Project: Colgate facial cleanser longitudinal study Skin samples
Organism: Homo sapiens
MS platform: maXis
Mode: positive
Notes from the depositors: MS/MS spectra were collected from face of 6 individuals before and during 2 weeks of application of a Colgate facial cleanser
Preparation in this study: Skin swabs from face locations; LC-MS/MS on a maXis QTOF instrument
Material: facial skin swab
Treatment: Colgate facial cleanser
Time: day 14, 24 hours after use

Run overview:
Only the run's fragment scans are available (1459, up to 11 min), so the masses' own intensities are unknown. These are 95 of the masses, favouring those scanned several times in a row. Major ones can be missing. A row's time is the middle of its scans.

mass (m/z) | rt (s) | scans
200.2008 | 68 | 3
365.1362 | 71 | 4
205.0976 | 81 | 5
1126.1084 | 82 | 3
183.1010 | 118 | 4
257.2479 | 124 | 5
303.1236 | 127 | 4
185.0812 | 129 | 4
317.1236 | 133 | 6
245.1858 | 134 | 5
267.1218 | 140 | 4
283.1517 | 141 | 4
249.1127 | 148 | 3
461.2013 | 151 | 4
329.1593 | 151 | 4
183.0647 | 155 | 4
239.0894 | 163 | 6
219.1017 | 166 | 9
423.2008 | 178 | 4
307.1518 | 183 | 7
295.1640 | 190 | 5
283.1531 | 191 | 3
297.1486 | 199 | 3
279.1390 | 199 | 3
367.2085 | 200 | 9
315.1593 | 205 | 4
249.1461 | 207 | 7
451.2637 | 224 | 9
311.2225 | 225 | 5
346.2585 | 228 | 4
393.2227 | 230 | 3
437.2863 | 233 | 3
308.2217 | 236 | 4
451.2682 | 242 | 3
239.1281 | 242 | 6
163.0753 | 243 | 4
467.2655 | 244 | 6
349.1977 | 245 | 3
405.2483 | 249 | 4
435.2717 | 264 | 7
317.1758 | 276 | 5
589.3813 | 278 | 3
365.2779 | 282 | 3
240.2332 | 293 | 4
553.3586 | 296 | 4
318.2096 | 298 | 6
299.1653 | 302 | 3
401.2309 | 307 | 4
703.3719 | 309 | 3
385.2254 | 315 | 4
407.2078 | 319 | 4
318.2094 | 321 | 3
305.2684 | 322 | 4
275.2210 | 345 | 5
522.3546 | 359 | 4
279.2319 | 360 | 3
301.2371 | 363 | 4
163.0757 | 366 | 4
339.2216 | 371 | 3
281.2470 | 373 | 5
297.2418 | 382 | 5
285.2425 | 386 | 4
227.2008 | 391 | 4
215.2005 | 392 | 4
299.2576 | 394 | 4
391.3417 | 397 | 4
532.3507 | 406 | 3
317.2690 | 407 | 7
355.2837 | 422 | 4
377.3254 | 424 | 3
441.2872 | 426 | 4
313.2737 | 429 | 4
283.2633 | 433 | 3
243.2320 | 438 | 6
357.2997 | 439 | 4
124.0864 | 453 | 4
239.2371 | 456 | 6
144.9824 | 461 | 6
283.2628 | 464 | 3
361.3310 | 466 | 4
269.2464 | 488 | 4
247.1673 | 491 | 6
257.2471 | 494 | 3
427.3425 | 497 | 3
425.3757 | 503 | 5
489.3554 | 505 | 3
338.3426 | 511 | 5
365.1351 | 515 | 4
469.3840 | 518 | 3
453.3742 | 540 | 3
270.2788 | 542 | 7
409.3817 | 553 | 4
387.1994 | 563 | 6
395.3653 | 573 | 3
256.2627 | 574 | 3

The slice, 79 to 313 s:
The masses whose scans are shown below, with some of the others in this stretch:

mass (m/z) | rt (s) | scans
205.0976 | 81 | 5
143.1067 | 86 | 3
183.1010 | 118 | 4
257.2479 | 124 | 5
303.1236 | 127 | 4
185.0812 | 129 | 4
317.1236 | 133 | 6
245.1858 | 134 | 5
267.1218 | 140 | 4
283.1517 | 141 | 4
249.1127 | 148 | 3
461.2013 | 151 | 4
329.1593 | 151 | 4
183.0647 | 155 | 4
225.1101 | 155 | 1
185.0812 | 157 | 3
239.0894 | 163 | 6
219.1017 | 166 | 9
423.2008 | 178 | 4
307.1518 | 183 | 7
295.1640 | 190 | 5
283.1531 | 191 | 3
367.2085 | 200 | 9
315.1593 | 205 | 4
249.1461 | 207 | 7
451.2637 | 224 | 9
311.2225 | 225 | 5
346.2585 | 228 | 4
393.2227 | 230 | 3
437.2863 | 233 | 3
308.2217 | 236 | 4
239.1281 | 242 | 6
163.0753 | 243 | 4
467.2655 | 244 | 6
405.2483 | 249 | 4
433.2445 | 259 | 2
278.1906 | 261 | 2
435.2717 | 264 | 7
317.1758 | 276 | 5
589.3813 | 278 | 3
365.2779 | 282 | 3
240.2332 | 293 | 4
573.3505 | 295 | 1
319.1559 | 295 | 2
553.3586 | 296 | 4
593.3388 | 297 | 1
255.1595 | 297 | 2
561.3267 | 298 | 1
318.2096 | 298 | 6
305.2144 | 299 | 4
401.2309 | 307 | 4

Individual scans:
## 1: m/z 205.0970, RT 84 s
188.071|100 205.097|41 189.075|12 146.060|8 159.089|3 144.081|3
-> Composition C11H13N2O2+; not identified further. Confidence 1.00. Class: Indoles and derivatives.

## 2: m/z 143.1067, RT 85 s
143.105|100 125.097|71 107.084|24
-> Likely formula C8H14O2 ([M+H]+, ion C8H15O2+). Confidence 0.93.
Ranked candidates for C8H14O2 [M+H]+:
gamma-Octanolactone, CCCCC1CCC(=O)O1: 27%
none of these: 73%

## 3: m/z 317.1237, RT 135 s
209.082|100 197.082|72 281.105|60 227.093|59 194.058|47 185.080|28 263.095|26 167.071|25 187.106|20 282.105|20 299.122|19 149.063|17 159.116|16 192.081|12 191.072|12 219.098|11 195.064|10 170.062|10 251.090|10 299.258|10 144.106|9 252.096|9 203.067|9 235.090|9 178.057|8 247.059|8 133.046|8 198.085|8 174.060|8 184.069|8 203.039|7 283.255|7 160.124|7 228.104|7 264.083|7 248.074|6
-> Composition C14H21O8+; not identified further. May be an in-source fragment. Confidence 1.00.

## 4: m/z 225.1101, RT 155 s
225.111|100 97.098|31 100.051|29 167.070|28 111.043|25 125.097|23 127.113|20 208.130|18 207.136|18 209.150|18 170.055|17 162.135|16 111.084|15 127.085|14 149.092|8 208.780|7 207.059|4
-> Best ion formula, uncertain: C12H17O4+. This spectrum alone may not be enough to confirm it.

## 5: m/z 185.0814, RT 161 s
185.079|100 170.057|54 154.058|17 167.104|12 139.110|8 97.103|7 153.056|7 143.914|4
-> Likely formula C9H12O4 ([M+H]+, ion C9H13O4+). Confidence 0.95. Class: Phenols.
Ranked candidates for C9H12O4 [M+H]+:
2,3,5-trimethoxyphenol, COc1cc(O)c(OC)c(OC)c1: 8%
3,4,5-Trimethoxyphenol, COc1cc(O)cc(OC)c1OC: 8%
none of these: 84%

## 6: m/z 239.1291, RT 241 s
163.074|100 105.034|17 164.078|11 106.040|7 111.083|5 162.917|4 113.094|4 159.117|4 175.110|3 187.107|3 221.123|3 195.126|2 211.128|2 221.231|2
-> Likely formula C13H18O4 ([M+H]+, ion C13H19O4+). Confidence 0.98. Class: Benzene and substituted derivatives.

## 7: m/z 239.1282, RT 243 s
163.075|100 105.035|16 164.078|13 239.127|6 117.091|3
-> Likely formula C13H18O4 ([M+H]+, ion C13H19O4+). Confidence 1.00. Class: Benzene and substituted derivatives.

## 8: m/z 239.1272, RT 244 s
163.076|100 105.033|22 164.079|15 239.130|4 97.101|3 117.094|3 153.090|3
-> Likely formula C13H18O4 ([M+H]+, ion C13H19O4+). Confidence 0.99. Class: Benzene and substituted derivatives.

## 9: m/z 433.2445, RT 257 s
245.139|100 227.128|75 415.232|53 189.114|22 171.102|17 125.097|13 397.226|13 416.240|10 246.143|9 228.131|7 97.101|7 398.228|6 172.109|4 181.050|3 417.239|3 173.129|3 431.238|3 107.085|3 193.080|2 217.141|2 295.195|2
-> Best ion formula, uncertain: C21H37O9+.

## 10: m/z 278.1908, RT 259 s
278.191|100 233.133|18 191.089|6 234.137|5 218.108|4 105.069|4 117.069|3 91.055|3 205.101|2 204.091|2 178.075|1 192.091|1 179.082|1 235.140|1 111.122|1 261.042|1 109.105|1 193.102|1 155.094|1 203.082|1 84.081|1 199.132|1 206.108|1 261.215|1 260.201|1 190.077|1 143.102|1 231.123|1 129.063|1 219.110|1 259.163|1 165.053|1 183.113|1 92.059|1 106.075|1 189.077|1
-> Composition C20H24N+; not identified further. Confidence 1.00. Class: Dibenzocycloheptenes.

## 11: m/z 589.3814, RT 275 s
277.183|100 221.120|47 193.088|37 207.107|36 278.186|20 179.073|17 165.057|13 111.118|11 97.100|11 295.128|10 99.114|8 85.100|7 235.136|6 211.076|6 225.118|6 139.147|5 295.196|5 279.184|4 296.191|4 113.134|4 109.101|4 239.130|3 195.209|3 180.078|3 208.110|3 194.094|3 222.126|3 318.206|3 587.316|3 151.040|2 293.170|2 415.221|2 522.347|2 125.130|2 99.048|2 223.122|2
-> Composition C28H61O8S2+; not identified further. Confidence 0.96.

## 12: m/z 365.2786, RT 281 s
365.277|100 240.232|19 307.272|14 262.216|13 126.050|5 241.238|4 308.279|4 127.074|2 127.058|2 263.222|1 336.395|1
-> [M+Na]+ of C19H38N2O3: Lauramidopropyl betaine, CCCCCCCCCCCC(=O)NCCC[N+](C)(C)CC(=O)[O-], or an isomer much like it. Confidence 0.91. Class: Carboxylic acids and derivatives.

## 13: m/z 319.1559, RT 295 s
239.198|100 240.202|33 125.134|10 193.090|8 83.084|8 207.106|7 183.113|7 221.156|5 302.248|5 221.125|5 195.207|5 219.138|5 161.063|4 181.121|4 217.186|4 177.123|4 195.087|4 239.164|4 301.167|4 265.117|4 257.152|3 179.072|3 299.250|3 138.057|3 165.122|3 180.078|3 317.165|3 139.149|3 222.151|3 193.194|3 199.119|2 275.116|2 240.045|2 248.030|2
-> Mass differences fit SO3 to 239.198. Fragments with one fitting formula: 83.084 C6H11+.

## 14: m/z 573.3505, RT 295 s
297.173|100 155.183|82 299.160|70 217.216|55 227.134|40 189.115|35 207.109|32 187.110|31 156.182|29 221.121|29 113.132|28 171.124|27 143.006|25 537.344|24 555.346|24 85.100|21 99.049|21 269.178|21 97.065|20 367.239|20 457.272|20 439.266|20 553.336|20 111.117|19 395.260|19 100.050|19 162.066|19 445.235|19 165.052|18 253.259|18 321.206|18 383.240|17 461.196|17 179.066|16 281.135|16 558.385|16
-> Fragments with one fitting formula: 113.132 C8H17+, 111.117 C8H15+, 85.100 C6H13+.

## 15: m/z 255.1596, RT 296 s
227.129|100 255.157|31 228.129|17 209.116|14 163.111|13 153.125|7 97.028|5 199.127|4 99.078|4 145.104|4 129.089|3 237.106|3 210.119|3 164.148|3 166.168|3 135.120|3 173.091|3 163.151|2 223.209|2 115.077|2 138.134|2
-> Best ion formula, uncertain: C14H23O4+. A better scan would help confirm this. Confidence 0.80.
Ranked candidates for C14H22O4 [M+H]+:
ethyl 2-hydroxy-4-oxo-6-pentylcyclohex-2-ene-1-carboxylate, CCCCCC1CC(=O)C=C(O)C1C(=O)OCC: 4%
CCOC(=O)CC1(C)CCC2C1C(=O)OC2(C)C: 3%
CCCC12CCC(O1)C(C)(C(=O)OCC)C(=O)C2: 3%
none of these: 90%

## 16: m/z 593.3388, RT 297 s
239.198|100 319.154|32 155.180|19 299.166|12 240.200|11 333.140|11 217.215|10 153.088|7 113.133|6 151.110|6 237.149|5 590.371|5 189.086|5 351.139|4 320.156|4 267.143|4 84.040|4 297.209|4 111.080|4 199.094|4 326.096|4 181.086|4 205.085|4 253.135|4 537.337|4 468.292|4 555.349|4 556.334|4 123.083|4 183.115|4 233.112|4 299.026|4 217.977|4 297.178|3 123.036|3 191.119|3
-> Best ion formula, uncertain: C26H57O10S2+. Another ion of the same compound would help confirm this. Much of the strong signal is not assigned to this ion.

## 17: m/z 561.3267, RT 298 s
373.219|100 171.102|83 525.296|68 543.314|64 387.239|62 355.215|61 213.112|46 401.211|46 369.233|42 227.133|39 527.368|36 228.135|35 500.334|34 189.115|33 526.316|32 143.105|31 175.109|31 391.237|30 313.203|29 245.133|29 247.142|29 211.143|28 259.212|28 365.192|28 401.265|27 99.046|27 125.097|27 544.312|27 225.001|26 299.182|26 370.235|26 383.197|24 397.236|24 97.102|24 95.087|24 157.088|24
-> Composition C28H49O11+; not identified further. A better scan would help confirm this.

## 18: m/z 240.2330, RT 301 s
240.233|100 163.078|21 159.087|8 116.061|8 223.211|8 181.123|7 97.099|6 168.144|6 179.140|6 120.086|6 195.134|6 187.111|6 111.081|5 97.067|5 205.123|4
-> Best ion formula, uncertain: C15H30NO+. May be an in-source fragment.

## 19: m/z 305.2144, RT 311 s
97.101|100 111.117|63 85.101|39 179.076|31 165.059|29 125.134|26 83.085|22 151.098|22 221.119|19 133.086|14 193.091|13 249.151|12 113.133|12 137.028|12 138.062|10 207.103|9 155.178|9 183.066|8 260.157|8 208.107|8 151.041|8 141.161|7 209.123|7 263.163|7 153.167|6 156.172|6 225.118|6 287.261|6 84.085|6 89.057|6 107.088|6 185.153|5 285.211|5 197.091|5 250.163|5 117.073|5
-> Best ion formula, uncertain: C16H33O3S+. A better scan would help confirm this. Confidence 0.78.
Ranked candidates for C16H32O3S [M+H]+:
hexadec-7-ene-1-sulfonic acid, CCCCCCCCC=CCCCCCCS(=O)(=O)O: 33%
none of these: 67%

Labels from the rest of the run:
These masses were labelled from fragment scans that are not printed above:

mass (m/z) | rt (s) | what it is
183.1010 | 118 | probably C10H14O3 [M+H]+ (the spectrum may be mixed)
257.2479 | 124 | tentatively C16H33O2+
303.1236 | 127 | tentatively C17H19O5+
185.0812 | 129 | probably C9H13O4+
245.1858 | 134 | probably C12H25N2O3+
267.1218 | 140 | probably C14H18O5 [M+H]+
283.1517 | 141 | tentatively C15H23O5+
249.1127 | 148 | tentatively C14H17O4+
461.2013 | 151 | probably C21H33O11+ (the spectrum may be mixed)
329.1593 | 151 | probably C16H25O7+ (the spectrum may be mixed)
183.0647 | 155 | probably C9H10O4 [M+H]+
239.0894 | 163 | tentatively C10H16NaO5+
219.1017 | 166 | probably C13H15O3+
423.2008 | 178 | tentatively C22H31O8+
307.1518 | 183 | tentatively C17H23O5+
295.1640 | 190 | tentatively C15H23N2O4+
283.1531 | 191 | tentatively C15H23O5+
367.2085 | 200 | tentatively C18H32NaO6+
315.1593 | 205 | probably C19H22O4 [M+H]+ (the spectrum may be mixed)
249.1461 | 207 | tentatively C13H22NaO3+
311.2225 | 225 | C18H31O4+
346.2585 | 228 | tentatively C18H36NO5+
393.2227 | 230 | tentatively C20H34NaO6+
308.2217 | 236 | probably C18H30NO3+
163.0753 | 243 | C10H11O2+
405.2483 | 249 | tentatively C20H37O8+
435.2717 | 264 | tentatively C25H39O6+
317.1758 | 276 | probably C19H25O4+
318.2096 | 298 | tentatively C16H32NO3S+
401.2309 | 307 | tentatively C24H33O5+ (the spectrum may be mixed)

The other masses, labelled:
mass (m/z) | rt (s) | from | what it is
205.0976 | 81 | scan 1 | C11H13N2O2+
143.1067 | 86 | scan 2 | probably C8H14O2 [M+H]+
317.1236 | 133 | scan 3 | C14H21O8+
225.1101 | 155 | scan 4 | tentatively C12H17O4+
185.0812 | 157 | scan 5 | probably C9H12O4 [M+H]+
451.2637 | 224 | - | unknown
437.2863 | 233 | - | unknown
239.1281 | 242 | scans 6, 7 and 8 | probably C13H18O4 [M+H]+
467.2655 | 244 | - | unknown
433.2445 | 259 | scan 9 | tentatively C21H37O9+
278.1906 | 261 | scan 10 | C20H24N+
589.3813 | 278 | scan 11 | C28H61O8S2+
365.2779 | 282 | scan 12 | Lauramidopropyl betaine or an isomer, C19H38N2O3 [M+Na]+, usually a lab contaminant
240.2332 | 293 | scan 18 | tentatively C15H30NO+
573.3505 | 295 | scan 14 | unknown
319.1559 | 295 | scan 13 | unknown
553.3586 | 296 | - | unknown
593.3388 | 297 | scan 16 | tentatively C26H57O10S2+ (the spectrum may be mixed)
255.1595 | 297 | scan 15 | tentatively C14H23O4+
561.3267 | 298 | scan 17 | probably C28H49O11+
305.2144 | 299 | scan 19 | tentatively C16H33O3S+